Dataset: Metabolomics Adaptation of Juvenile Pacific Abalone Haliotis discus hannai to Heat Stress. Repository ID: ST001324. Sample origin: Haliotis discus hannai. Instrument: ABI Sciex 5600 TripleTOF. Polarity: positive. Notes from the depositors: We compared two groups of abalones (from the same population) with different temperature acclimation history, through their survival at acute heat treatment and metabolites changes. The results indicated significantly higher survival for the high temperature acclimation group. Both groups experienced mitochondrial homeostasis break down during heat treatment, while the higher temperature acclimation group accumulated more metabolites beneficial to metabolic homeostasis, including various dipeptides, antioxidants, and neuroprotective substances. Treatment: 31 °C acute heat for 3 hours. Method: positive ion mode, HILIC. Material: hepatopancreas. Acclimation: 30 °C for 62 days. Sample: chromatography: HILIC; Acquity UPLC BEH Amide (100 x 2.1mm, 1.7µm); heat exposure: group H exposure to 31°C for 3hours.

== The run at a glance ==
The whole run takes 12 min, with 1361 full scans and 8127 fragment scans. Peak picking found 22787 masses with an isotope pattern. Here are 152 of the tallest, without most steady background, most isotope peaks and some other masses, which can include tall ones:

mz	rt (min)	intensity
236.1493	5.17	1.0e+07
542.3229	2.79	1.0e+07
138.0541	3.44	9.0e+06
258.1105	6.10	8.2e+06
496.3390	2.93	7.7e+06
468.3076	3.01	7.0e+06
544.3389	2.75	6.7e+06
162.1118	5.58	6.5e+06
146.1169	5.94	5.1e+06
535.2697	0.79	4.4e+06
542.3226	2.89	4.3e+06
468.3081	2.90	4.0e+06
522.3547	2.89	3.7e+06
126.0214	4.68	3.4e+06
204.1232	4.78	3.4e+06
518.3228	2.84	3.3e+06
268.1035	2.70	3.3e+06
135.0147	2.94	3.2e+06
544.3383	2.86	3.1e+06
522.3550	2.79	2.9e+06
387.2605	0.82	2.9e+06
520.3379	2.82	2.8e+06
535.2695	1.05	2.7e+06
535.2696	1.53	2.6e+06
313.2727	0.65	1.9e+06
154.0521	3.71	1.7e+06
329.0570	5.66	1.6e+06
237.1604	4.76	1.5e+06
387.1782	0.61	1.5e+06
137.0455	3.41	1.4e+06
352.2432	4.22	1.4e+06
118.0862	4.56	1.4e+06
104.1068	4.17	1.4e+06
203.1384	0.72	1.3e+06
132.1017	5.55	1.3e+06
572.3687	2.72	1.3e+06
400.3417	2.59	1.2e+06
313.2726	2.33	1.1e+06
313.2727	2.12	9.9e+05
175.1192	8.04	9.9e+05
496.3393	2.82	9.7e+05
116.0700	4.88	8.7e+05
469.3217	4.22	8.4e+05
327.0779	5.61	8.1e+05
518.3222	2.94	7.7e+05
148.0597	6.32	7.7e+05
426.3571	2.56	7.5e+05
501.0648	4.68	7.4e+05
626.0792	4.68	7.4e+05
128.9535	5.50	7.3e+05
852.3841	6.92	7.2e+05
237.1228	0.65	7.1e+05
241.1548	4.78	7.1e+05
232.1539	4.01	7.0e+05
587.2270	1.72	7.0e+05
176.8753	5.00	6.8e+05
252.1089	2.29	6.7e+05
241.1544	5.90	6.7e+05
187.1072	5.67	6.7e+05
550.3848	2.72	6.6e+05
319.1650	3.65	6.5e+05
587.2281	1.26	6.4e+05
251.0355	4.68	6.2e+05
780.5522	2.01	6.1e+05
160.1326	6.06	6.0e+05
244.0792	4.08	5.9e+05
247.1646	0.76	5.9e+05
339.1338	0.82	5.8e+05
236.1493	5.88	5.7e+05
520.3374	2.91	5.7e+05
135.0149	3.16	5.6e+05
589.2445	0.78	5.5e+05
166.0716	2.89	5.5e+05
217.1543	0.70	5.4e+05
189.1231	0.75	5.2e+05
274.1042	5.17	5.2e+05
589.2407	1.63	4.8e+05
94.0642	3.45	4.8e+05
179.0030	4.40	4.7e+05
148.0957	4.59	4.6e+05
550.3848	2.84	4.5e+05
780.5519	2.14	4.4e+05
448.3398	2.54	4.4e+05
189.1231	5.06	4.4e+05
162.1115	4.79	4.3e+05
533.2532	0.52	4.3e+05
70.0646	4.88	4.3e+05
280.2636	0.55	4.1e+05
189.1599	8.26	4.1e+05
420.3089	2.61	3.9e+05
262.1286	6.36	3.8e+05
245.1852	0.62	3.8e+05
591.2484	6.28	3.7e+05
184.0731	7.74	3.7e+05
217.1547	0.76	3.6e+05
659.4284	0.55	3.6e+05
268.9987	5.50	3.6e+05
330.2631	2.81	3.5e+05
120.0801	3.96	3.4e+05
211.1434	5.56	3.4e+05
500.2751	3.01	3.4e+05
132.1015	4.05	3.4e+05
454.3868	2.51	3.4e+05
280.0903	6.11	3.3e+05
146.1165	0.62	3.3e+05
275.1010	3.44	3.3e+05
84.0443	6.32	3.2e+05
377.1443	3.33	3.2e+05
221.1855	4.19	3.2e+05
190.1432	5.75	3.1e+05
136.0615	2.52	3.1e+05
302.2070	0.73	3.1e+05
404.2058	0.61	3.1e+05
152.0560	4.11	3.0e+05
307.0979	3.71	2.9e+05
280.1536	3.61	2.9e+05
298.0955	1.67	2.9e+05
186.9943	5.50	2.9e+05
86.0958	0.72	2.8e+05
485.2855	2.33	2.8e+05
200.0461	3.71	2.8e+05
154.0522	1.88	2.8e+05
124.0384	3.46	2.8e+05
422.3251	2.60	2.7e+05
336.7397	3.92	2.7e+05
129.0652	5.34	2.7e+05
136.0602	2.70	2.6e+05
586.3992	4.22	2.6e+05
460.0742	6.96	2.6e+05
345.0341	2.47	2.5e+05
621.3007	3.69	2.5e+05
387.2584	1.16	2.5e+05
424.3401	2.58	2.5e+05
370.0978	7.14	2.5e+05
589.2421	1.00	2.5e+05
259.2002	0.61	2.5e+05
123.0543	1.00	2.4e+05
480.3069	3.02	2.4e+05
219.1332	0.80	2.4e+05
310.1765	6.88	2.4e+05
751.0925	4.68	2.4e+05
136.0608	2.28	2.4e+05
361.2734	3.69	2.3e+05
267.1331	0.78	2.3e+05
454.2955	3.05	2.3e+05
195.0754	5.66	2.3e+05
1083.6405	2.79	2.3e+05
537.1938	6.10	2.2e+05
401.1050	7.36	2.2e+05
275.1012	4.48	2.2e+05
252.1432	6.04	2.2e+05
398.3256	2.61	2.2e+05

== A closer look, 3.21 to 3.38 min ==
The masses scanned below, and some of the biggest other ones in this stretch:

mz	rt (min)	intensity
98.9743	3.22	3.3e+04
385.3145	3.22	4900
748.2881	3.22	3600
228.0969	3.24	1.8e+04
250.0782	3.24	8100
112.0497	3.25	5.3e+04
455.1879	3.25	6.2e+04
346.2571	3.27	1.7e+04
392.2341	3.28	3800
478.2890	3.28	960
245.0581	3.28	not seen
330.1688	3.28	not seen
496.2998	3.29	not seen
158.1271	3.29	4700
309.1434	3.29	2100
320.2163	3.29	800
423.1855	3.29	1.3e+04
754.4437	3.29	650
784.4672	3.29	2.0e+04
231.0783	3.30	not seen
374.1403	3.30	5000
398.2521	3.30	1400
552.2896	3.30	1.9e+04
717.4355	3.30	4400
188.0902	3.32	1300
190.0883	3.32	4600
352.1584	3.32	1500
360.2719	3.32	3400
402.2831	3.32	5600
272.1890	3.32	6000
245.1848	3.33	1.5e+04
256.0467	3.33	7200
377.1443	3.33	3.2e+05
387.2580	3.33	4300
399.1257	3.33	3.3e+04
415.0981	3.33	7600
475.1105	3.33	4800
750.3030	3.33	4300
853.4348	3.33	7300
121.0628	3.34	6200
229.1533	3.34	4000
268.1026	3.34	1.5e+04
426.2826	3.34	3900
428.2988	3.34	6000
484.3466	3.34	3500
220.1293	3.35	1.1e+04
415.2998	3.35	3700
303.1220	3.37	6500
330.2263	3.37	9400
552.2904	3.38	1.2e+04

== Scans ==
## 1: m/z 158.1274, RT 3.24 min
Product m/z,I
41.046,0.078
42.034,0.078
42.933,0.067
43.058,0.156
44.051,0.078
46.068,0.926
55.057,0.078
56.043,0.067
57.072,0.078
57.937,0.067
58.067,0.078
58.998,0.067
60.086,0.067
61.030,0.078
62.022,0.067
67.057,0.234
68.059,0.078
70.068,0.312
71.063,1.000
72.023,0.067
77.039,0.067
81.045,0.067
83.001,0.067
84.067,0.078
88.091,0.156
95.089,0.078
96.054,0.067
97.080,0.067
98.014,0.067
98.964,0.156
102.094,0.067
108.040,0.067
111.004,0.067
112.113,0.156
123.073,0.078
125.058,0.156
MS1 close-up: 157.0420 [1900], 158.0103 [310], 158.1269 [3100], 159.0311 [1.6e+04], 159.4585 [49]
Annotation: Fragments with one fitting formula: 42.034 C2H4N+.

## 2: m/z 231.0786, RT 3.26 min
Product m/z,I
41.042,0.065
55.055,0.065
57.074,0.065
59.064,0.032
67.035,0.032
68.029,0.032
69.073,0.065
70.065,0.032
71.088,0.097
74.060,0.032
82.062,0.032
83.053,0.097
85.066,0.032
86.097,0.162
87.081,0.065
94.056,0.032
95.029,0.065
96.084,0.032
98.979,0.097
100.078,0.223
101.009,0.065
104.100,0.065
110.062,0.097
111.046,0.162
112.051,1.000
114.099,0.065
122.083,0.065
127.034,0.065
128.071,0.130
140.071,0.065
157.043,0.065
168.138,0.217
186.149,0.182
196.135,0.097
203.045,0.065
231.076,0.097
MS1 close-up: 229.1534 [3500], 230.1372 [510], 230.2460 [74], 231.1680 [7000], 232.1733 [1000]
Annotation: Fragments with one fitting formula: 100.078 C5H10NO+, 86.097 C5H12N+, 71.088 C5H11+, 55.055 C4H7+. Possible markers: 86.097 (leucine or isoleucine immonium).

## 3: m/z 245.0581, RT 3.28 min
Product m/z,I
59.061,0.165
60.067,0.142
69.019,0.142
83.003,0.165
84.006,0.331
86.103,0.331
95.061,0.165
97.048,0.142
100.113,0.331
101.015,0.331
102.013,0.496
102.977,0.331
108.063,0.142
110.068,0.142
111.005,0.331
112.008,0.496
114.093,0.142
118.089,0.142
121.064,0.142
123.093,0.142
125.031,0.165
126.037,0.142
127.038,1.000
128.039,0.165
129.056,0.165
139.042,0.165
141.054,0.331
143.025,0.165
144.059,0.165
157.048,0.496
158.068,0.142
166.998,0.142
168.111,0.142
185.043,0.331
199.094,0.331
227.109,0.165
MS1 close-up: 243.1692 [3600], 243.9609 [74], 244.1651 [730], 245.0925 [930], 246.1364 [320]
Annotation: Fragments with one fitting formula: 59.061 C2H7N2+.

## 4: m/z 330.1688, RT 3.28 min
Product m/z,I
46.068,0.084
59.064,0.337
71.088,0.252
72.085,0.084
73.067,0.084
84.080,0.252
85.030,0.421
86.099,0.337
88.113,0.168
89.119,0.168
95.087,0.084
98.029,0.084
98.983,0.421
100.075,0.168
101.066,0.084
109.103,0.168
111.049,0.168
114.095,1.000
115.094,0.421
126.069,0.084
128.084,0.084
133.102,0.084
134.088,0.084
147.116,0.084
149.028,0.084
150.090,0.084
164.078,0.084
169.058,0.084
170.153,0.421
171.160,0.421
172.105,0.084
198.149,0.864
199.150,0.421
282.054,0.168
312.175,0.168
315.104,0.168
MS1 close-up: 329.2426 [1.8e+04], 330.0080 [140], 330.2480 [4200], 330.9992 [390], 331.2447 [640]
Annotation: Fragments with one fitting formula: 171.160 C8H19N4+, 109.103 C8H13+, 95.087 C7H11+, 88.113 C5H14N+, 86.099 C5H12N+, 85.030 C4H5O2+, 84.080 C5H10N+, 73.067 C4H9O+. Possible markers: 86.099 (leucine or isoleucine immonium), 84.080 (lysine or pipecolate immonium).

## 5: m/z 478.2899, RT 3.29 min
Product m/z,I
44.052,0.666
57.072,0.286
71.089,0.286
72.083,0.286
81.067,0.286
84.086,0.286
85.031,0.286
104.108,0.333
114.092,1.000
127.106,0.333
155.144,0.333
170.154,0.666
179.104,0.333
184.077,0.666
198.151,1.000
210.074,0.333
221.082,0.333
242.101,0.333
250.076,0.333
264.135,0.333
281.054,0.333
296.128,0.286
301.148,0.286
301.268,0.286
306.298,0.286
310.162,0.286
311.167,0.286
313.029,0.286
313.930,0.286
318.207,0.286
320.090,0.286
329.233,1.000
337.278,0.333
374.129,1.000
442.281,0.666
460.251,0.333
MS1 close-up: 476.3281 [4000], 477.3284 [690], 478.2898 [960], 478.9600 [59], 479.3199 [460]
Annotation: Tentative composition C23H45NO7P+. The call may need more than this one scan.

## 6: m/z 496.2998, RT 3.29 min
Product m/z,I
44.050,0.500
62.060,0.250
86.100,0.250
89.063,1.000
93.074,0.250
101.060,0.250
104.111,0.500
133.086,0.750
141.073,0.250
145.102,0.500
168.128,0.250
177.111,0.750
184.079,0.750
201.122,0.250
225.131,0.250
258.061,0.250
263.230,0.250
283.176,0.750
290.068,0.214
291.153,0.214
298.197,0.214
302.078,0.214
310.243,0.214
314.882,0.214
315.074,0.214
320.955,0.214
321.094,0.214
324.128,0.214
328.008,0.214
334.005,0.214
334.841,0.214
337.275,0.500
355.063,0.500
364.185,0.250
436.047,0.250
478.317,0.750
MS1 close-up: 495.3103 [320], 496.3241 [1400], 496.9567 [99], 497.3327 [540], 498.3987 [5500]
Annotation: Fragments with one fitting formula: 62.060 C2H8NO+, 44.050 C2H6N+.

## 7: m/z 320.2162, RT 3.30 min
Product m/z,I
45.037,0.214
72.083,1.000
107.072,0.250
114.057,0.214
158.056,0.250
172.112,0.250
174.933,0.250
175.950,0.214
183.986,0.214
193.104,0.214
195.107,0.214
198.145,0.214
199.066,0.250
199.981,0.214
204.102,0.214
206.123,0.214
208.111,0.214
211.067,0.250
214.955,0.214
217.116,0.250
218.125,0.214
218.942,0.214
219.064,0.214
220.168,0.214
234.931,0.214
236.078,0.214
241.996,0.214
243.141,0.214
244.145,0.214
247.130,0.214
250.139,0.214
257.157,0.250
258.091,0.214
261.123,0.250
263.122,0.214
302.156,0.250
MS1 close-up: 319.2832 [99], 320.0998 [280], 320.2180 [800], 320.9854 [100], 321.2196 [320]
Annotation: Fragments with one fitting formula: 114.057 C5H8NO2+, 72.083 C4H10N+.

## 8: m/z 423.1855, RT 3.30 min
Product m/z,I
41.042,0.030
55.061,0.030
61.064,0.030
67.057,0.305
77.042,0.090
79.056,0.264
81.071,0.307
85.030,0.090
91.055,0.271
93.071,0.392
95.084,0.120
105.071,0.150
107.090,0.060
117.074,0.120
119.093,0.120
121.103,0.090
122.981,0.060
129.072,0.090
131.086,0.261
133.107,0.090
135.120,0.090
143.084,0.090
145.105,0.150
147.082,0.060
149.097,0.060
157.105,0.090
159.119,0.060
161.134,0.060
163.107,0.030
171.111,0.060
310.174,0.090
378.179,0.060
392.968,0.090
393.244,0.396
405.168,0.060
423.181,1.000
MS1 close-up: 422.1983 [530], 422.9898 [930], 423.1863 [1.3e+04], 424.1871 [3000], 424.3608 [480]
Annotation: Fragments with one fitting formula: 163.107 C6H15N2O3+, 161.134 C12H17+, 129.072 C10H9+, 121.103 C9H13+, 93.071 C7H9+, 91.055 C7H7+, 85.030 C4H5O2+, 81.071 C6H9+, 79.056 C6H7+, 61.064 C3H9O+. Possible markers: 91.055 (benzyl or tropylium).

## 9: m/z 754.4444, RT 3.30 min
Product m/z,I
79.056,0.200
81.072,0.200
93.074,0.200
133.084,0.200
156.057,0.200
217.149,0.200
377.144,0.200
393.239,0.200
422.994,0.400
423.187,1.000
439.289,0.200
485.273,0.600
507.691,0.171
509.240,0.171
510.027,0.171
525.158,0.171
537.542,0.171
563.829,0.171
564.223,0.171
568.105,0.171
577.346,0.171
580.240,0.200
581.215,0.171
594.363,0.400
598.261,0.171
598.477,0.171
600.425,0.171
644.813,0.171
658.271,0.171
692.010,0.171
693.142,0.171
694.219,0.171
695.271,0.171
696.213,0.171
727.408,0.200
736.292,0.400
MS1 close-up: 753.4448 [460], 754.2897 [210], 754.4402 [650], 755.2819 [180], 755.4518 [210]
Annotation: Fragments with one fitting formula: 81.072 C6H9+, 79.056 C6H7+.

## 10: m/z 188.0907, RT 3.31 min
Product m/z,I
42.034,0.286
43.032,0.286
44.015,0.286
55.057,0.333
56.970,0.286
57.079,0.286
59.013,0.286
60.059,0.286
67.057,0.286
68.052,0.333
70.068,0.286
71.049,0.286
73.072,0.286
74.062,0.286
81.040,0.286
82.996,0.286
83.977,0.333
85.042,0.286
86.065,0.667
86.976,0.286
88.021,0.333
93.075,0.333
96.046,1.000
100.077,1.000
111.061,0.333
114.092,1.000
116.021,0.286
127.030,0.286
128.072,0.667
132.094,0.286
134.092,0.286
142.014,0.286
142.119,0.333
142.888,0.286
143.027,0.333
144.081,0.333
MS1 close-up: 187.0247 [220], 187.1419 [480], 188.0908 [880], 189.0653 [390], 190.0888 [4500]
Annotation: Tentative composition C8H14NO4+. Much of the strong signal is not assigned to this ion.

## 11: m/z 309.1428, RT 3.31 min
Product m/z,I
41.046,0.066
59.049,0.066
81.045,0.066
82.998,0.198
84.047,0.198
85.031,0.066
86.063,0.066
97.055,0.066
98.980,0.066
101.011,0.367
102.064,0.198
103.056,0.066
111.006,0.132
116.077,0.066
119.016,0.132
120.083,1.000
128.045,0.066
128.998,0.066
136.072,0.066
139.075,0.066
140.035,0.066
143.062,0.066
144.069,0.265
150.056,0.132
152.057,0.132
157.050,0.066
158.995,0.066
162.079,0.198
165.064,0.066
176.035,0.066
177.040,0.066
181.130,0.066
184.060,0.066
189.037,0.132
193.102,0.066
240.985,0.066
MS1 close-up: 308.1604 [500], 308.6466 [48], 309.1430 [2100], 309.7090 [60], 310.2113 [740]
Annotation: Fragments with one fitting formula: 120.083 C8H10N+, 59.049 C3H7O+. Possible markers: 120.083 (phenylalanine immonium).

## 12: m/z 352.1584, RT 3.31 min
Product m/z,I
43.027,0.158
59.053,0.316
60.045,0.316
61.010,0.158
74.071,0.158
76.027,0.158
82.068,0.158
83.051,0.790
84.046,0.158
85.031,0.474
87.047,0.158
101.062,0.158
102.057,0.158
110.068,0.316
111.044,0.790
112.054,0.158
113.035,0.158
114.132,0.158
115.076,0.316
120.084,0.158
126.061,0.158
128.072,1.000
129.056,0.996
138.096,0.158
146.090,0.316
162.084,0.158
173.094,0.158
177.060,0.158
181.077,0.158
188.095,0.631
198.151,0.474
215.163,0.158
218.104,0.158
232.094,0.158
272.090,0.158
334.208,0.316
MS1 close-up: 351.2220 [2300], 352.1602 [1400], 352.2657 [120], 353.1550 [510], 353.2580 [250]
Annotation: Fragments with one fitting formula: 113.035 C4H5N2O2+, 102.057 C4H8NO2+, 101.062 C5H9O2+, 84.046 C4H6NO+, 83.051 C5H7O+, 74.071 C2H8N3+, 60.045 C2H6NO+. Possible markers: 84.046 (glutamate or glutamine fragment).

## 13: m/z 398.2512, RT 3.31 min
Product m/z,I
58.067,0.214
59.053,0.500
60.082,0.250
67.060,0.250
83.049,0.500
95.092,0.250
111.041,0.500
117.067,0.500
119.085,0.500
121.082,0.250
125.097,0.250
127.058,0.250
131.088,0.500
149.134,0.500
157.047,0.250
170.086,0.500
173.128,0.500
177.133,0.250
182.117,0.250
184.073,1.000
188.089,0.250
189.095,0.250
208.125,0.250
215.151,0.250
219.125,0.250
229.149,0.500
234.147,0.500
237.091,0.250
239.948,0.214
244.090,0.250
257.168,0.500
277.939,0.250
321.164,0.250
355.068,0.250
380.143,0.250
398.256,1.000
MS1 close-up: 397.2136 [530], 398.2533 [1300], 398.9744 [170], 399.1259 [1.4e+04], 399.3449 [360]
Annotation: Fragments with one fitting formula: 149.134 C11H17+, 60.082 C3H10N+, 58.067 C3H8N+.

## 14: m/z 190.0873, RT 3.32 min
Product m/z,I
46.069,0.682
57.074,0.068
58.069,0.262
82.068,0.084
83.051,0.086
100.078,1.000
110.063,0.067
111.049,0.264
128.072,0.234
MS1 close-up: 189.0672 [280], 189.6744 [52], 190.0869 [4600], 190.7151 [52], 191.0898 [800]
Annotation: Tentative composition C8H14NO4+. What was isolated is the M+2 isotope of that ion.

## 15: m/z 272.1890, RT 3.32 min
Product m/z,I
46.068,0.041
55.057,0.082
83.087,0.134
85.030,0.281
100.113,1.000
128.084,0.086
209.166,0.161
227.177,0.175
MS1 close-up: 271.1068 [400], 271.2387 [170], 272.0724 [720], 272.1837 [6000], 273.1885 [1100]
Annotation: Fragments with one fitting formula: 100.113 C6H14N+, 85.030 C4H5O2+, 83.087 C6H11+.

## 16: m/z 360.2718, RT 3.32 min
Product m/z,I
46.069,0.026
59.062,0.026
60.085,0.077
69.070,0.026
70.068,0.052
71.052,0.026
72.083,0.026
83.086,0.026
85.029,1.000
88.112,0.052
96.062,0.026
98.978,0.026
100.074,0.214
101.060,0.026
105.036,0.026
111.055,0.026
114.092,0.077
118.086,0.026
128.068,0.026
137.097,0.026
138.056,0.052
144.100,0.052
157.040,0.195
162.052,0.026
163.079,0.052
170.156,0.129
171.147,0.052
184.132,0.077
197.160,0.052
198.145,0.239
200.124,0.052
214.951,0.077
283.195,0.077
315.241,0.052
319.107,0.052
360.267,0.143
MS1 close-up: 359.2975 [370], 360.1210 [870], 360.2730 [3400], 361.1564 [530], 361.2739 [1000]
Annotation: A weak lead: CAR 12:0;O, C19H37NO5, [M+H]+. (p = 0.58).
Assigned peaks:
85.029: C4H5O2+
88.112: C5H14N+
114.092: C6H12NO+
138.056: C7H8NO2+
170.156: C10H20NO+
283.195: C16H27O4+

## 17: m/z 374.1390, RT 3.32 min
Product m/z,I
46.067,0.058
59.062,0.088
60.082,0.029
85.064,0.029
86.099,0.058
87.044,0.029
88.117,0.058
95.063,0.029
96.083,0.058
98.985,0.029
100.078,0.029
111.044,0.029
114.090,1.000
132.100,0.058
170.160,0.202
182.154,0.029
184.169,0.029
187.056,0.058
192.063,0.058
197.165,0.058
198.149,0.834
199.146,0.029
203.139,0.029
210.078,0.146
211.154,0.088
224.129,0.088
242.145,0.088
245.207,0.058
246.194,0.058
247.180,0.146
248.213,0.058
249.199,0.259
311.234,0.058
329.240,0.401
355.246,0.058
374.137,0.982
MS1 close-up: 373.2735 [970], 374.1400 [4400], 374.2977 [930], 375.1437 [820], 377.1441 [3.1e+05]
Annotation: Fragments with one fitting formula: 96.083 C6H10N+, 86.099 C5H12N+, 59.062 C2H7N2+, 46.067 C2H8N+.

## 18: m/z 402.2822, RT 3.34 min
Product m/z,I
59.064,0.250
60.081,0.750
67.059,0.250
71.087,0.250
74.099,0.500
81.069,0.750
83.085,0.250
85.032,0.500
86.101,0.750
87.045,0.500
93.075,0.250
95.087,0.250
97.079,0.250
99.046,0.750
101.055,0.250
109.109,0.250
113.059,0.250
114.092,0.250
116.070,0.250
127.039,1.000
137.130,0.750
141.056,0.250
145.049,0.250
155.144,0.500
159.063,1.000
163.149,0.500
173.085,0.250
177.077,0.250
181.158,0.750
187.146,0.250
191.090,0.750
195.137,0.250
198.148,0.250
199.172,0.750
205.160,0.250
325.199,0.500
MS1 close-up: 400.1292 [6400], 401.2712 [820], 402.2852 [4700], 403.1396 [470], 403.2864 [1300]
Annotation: Tentative composition C21H40NO6+. The call may need more than this one scan. (p = 0.57).
Assigned peaks:
60.081: C3H10N+
71.087: C5H11+
81.069: C6H9+
83.085: C6H11+
87.045: C4H7O2+
95.087: C7H11+
99.046: C5H7O2+
114.092: C6H12NO+
127.039: C6H7O3+
141.056: C7H9O3+
145.049: C6H9O4+
155.144: C10H19O+
163.149: C12H19+
177.077: C7H13O5+
181.158: C12H21O+
199.172: C12H23O2+
205.160: C14H21O+

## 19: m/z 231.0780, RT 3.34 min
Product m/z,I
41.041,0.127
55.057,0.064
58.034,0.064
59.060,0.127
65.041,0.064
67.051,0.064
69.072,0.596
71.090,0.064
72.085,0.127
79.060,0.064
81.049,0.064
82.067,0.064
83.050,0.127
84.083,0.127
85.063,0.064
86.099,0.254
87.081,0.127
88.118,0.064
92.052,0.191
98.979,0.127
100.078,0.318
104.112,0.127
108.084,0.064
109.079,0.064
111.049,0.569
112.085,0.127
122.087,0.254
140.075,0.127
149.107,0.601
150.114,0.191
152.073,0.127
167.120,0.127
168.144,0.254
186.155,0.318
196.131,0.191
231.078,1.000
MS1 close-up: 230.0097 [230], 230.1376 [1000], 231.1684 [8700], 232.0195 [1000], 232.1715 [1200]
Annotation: Fragments with one fitting formula: 84.083 C5H10N+, 82.067 C5H8N+, 69.072 C5H9+, 59.060 C2H7N2+. Possible markers: 84.083 (lysine or pipecolate immonium).

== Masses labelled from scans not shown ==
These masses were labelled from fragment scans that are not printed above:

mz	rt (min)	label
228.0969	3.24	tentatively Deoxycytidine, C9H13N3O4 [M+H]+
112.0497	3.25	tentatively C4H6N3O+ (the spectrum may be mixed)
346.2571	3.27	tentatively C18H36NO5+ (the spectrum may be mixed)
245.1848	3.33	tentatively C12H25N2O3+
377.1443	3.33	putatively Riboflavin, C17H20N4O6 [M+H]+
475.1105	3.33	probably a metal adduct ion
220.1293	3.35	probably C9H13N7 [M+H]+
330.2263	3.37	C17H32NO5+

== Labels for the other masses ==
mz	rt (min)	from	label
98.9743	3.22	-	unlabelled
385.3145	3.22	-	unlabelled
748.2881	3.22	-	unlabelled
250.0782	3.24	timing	probably [M+Na]+ of the molecule that gives 228.0969 (tentatively Deoxycytidine)
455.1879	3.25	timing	probably [2M+H]+ of the molecule that gives 228.0969 (tentatively Deoxycytidine)
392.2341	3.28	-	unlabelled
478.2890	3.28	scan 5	tentatively C23H45NO7P+
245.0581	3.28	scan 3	unlabelled
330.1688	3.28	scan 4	unlabelled
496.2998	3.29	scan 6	unlabelled
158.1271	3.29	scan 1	unlabelled
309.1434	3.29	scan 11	unlabelled
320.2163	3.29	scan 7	unlabelled
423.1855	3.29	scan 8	unlabelled
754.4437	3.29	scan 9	unlabelled
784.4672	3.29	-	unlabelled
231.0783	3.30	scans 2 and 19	unlabelled
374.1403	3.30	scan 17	unlabelled
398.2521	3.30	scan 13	unlabelled
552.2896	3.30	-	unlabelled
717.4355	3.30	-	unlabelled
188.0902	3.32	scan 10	tentatively C8H14NO4+ (the spectrum may be mixed)
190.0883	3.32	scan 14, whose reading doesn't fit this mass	unlabelled
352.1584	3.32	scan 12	unlabelled
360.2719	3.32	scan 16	tentatively CAR 12:0;O, C19H37NO5 [M+H]+
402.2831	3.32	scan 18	tentatively C21H40NO6+
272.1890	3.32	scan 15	unlabelled
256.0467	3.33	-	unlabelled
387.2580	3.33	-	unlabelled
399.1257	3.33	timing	probably [M+Na]+ of the molecule that gives 377.1443 (putatively Riboflavin)
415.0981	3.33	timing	probably [M+K]+ of the molecule that gives 377.1443 (putatively Riboflavin)
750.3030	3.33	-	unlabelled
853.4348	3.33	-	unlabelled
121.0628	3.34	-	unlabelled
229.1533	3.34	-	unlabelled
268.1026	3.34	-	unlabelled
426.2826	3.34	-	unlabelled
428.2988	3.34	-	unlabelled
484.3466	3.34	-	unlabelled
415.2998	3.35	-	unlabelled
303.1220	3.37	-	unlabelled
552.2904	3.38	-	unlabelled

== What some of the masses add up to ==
- At 3.24 min, 3 masses probably come from one molecule, tentatively Deoxycytidine (C9H13N3O4): 228.0969 [M+H]+, 250.0782 [M+Na]+ and 455.1879 [2M+H]+.
- At 3.33 min, 3 masses probably come from one molecule, putatively Riboflavin (C17H20N4O6): 377.1443 [M+H]+, 399.1257 [M+Na]+ and 415.0981 [M+K]+.